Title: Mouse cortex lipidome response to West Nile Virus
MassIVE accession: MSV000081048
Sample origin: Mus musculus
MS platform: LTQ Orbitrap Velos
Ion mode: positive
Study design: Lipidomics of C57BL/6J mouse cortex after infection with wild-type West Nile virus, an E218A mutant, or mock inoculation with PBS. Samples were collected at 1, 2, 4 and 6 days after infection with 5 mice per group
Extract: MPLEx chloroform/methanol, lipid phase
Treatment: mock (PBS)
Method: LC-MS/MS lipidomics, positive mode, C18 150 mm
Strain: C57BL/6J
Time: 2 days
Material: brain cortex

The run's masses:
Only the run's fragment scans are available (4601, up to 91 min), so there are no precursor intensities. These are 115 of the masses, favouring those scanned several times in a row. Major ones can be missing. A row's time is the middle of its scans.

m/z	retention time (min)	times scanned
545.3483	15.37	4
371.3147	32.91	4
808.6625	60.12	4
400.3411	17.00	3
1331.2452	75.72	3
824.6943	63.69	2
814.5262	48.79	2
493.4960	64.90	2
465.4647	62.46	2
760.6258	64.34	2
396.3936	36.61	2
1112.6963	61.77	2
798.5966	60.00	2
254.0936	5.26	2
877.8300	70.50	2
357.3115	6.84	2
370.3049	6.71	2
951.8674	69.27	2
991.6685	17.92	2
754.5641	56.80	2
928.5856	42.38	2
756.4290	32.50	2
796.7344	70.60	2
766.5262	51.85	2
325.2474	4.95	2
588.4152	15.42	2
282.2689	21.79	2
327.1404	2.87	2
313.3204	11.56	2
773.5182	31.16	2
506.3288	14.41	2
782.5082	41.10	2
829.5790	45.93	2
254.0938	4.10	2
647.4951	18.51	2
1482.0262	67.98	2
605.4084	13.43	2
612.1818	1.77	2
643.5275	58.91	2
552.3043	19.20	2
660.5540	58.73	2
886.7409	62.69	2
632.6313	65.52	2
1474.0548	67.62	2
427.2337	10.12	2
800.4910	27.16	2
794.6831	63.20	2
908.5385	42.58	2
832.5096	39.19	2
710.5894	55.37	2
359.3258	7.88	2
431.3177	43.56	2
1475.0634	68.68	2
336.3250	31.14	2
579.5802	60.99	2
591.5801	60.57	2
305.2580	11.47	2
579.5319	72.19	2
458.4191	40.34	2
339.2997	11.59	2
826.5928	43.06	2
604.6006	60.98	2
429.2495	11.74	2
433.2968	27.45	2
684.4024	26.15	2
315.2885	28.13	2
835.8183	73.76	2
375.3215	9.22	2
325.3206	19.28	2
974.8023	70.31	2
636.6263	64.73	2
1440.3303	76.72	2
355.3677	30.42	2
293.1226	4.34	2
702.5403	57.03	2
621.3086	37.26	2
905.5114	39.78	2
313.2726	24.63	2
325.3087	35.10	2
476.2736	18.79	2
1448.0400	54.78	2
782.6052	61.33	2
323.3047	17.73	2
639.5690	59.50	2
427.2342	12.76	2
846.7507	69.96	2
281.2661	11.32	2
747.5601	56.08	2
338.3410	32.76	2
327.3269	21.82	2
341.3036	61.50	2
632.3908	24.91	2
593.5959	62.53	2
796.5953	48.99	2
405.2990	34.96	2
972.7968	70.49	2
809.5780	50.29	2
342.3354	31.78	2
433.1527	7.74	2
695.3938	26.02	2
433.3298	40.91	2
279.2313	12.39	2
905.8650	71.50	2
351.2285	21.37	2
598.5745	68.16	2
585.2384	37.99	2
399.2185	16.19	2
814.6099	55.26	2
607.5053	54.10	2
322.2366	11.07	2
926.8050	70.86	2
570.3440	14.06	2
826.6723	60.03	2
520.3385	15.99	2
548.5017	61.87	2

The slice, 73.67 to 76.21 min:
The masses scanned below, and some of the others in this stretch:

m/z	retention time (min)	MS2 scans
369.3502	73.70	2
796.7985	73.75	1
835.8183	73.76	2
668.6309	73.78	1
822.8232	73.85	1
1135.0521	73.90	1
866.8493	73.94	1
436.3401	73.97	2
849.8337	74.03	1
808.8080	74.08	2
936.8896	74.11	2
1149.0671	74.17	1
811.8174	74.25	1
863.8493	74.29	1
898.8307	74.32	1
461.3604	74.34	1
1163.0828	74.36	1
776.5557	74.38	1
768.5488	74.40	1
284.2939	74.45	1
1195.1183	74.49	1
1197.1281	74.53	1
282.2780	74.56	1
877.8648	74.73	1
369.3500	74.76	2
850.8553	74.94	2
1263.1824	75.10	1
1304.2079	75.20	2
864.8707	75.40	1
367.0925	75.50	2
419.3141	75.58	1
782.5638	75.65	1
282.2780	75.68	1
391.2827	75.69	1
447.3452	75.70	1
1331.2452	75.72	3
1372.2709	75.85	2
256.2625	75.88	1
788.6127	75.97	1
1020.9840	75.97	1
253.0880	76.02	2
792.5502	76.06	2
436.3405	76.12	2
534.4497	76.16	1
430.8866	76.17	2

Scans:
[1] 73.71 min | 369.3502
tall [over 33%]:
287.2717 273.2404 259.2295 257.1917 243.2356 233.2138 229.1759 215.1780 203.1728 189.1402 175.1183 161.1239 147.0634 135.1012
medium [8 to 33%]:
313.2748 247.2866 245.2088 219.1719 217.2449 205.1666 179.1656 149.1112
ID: Ion formula C27H45+; adduct and structure open. This scan alone may not settle the call. Much of the strong signal is not assigned to this ion.

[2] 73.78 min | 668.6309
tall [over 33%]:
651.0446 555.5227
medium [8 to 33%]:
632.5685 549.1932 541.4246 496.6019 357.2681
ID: Best ion formula, uncertain: C45H82NO2+. This scan alone may not settle the call.

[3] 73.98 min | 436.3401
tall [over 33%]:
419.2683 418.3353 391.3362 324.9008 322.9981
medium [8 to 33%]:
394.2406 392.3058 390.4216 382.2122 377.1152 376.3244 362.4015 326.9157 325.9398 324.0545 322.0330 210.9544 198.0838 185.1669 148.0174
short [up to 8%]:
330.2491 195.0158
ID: Best ion formula, uncertain: C26H46NO4+. Much of the strong signal is not assigned to this ion.

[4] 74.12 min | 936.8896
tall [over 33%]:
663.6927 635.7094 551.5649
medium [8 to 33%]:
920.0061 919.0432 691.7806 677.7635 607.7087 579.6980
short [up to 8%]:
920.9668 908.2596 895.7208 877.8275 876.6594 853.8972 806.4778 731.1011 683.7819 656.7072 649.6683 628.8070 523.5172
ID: Best ion formula, uncertain: C59H118NO6+. This scan alone may not settle the call.

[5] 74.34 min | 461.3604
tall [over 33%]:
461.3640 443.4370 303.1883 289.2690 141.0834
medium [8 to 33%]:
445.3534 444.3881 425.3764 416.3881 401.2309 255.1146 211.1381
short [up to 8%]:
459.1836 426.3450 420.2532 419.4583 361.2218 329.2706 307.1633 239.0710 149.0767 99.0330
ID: Ion formula C29H49O4+; adduct and structure open. This scan alone may not settle the call. Much of the strong signal is not assigned to this ion.

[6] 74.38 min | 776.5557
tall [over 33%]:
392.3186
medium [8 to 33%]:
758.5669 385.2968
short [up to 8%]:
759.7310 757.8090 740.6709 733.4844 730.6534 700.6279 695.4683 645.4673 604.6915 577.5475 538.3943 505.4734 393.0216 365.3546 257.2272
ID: Best ion formula, uncertain: C45H79NO7P+. This scan alone may not settle the call.
Peak formulas, by exact mass: 385.2968 C25H39NO2+•

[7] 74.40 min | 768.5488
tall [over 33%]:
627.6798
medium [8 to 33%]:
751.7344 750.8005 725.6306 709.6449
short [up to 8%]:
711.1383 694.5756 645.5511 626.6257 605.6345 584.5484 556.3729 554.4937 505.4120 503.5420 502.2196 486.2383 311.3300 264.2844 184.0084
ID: Best ion formula, uncertain: C43H79NO8P+. This scan alone may not settle the call. Much of the strong signal is not assigned to this ion.

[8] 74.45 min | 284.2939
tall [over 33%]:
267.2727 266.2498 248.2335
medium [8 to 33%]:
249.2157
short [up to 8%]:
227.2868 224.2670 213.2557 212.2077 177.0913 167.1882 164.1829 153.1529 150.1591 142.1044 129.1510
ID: Best ion formula, uncertain: C18H38NO+.

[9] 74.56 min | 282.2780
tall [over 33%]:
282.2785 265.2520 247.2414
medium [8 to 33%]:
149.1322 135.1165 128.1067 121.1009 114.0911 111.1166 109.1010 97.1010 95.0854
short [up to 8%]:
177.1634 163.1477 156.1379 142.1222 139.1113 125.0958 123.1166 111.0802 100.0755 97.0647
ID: A weak lead: FA 18:1 amide, C18H35NO, [M+H]+.
Peak formulas, by exact mass: 95.0854 C7H11+; 97.0647 C6H9O+; 97.1010 C7H13+; 100.0755 C5H10NO+; 109.1010 C8H13+; 111.0802 C7H11O+; 111.1166 C8H15+; 114.0911 C6H12NO+; 121.1009 C9H13+; 123.1166 C9H15+; 125.0958 C8H13O+; 128.1067 C7H14NO+; 135.1165 C10H15+; 139.1113 C9H15O+; 142.1222 C8H16NO+; 149.1322 C11H17+; 156.1379 C9H18NO+; 247.2414 C18H31+; 265.2520 C18H33O+; 282.2785 precursor

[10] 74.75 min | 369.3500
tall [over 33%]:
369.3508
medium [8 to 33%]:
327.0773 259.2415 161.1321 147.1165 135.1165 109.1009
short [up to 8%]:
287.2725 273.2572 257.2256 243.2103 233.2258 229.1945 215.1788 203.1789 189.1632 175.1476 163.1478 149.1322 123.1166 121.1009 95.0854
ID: Ion formula C27H45+; adduct and structure open.
Peak formulas, by exact mass: 95.0854 C7H11+; 109.1009 C8H13+; 121.1009 C9H13+; 123.1166 C9H15+; 135.1165 C10H15+; 147.1165 C11H15+; 149.1322 C11H17+; 161.1321 C12H17+; 163.1478 C12H19+; 175.1476 C13H19+; 189.1632 C14H21+; 203.1789 C15H23+; 215.1788 C16H23+; 229.1945 C17H25+; 233.2258 C17H29+; 243.2103 C18H27+; 257.2256 C19H29+; 259.2415 C19H31+; 273.2572 C20H33+; 287.2725 C21H35+; 369.3508 precursor

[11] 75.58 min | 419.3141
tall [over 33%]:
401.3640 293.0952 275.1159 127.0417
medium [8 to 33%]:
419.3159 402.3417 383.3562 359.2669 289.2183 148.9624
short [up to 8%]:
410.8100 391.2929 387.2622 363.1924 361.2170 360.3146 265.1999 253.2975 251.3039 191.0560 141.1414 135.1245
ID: Ion formula C26H43O4+; adduct and structure open. This scan alone may not settle the call. Much of the strong signal is not assigned to this ion.

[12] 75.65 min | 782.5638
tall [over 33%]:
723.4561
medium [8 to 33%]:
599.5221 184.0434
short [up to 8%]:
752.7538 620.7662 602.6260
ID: Best ion formula, uncertain: C42H82NNaO8P+. This scan alone may not settle the call. Much of the strong signal is not assigned to this ion.

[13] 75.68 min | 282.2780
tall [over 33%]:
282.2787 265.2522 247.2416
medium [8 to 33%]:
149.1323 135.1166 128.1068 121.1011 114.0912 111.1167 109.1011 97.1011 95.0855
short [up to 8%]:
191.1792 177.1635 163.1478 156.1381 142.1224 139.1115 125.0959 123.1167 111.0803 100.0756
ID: A weak lead: FA 18:1 amide, C18H35NO, [M+H]+.
Peak formulas, by exact mass: 95.0855 C7H11+; 97.1011 C7H13+; 100.0756 C5H10NO+; 109.1011 C8H13+; 111.0803 C7H11O+; 111.1167 C8H15+; 114.0912 C6H12NO+; 121.1011 C9H13+; 123.1167 C9H15+; 125.0959 C8H13O+; 128.1068 C7H14NO+; 135.1166 C10H15+; 139.1115 C9H15O+; 142.1224 C8H16NO+; 149.1323 C11H17+; 156.1381 C9H18NO+; 247.2416 C18H31+; 265.2522 C18H33O+; 282.2787 precursor

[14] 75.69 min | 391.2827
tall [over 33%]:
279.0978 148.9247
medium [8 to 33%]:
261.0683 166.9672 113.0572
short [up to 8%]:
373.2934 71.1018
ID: Best ion formula, uncertain: C24H39O4+. This scan alone may not settle the call. Much of the strong signal is not assigned to this ion.

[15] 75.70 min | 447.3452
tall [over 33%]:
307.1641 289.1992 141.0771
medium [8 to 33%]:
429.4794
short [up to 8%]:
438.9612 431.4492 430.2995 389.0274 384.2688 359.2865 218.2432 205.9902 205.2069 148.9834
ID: Best ion formula, uncertain: C28H47O4+. This scan alone may not settle the call. Much of the strong signal is not assigned to this ion.

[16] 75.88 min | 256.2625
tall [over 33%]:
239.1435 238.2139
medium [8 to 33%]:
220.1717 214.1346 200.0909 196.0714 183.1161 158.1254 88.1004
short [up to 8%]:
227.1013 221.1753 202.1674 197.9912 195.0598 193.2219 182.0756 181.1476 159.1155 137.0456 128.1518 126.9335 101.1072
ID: Best ion formula, uncertain: C16H34NO+.

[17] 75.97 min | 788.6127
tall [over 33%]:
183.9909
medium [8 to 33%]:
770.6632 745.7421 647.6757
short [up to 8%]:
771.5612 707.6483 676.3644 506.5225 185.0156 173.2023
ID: Best ion formula, uncertain: C44H87NO8P+.
Peak formulas, by exact mass: 183.9909 C7H5O4P+•

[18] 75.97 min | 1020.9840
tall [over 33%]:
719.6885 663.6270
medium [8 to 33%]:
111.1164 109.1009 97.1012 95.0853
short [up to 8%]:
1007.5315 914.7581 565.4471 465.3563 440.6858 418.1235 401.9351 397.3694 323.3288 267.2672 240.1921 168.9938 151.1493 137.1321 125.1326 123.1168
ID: Lipid: TG 62:0 (C65H126O6, [M+NH4]+). Sum composition; the individual chains are not resolved.
Peak formulas, by exact mass: 95.0853 C7H11+; 97.1012 C7H13+; 109.1009 C8H13+; 111.1164 C8H15+; 123.1168 C9H15+; 663.6270 C43H83O4+; 719.6885 C47H91O4+

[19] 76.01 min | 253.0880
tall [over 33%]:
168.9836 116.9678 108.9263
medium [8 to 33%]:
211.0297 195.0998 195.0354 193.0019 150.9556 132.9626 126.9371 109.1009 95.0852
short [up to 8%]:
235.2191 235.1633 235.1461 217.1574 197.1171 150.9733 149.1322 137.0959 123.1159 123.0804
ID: By mass alone: 149.1322 C11H17+, 137.0959 C9H13O+, 123.1159 C9H15+, 123.0804 C8H11O+, 109.1009 C8H13+, 95.0852 C7H11+.

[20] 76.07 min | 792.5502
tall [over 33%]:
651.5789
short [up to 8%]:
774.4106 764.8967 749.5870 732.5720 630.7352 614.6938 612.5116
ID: Ion formula C45H79NO8P+; adduct and structure open. This scan alone may not settle the call.

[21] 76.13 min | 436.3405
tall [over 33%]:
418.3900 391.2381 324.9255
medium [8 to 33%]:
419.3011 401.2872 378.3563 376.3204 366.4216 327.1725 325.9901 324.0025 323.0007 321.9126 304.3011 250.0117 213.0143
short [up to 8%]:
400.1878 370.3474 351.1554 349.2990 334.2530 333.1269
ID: Best ion formula, uncertain: C26H46NO4+. Much of the strong signal is not assigned to this ion.

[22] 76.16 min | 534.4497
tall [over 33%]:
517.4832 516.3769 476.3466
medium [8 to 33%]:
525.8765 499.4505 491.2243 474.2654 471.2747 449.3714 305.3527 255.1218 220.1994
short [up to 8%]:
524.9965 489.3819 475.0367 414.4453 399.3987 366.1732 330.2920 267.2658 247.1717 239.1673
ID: Best ion formula, uncertain: C33H60NO4+. Much of the strong signal is not assigned to this ion.

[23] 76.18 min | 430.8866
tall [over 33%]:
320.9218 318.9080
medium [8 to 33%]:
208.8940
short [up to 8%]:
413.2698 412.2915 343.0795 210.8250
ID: Tentative formulas, best first: C8H9BrNaO12S+ 0.71. Top candidate: [M+Na]+ of C8H9BrO12S.

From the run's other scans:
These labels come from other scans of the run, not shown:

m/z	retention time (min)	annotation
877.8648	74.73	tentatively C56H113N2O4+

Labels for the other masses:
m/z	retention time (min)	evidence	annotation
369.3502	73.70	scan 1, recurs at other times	probably C27H45+ (the spectrum may be mixed) (perhaps background, or a peak's tail)
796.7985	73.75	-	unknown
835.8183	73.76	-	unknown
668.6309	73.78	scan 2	tentatively C45H82NO2+
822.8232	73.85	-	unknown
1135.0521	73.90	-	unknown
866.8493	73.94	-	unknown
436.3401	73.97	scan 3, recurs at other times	tentatively C26H46NO4+ (the spectrum may be mixed) (perhaps background, or a peak's tail)
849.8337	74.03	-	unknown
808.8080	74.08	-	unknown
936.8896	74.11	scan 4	tentatively C59H118NO6+
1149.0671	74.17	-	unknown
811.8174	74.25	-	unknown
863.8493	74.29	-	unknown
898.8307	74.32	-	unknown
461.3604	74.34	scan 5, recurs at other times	probably C29H49O4+ (the spectrum may be mixed) (perhaps background, or a peak's tail)
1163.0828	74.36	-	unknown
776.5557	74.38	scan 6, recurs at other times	tentatively C45H79NO7P+ (perhaps background, or a peak's tail)
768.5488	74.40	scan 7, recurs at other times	tentatively C43H79NO8P+ (the spectrum may be mixed) (perhaps background, or a peak's tail)
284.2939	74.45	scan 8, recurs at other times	tentatively C18H38NO+ (perhaps background, or a peak's tail)
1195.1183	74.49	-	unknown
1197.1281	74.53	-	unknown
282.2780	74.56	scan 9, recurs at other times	tentatively FA 18:1 amide, C18H35NO [M+H]+, usually a lab contaminant (perhaps background, or a peak's tail)
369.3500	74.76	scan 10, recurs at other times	C27H45+ (perhaps background, or a peak's tail)
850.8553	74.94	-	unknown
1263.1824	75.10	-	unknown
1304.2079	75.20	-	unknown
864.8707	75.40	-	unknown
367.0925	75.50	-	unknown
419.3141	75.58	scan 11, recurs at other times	probably C26H43O4+ (the spectrum may be mixed) (perhaps background, or a peak's tail)
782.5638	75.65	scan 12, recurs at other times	tentatively C42H82NNaO8P+ (the spectrum may be mixed) (perhaps background, or a peak's tail)
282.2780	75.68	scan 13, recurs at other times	tentatively FA 18:1 amide, C18H35NO [M+H]+, usually a lab contaminant (perhaps background, or a peak's tail)
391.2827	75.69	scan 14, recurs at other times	tentatively C24H39O4+ (the spectrum may be mixed) (perhaps background, or a peak's tail)
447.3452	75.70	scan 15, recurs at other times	tentatively C28H47O4+ (the spectrum may be mixed) (perhaps background, or a peak's tail)
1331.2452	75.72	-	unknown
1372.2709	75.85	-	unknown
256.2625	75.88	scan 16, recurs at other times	tentatively C16H34NO+ (perhaps background, or a peak's tail)
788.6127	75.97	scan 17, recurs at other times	tentatively C44H87NO8P+ (perhaps background, or a peak's tail)
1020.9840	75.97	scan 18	TG 62:0, C65H126O6 [M+NH4]+
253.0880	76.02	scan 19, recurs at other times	unknown (perhaps background, or a peak's tail)
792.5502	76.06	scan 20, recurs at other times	probably C45H79NO8P+ (perhaps background, or a peak's tail)
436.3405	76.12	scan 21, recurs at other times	tentatively C26H46NO4+ (the spectrum may be mixed) (perhaps background, or a peak's tail)
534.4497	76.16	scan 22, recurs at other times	tentatively C33H60NO4+ (the spectrum may be mixed) (perhaps background, or a peak's tail)
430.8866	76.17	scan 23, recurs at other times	unknown (perhaps background, or a peak's tail)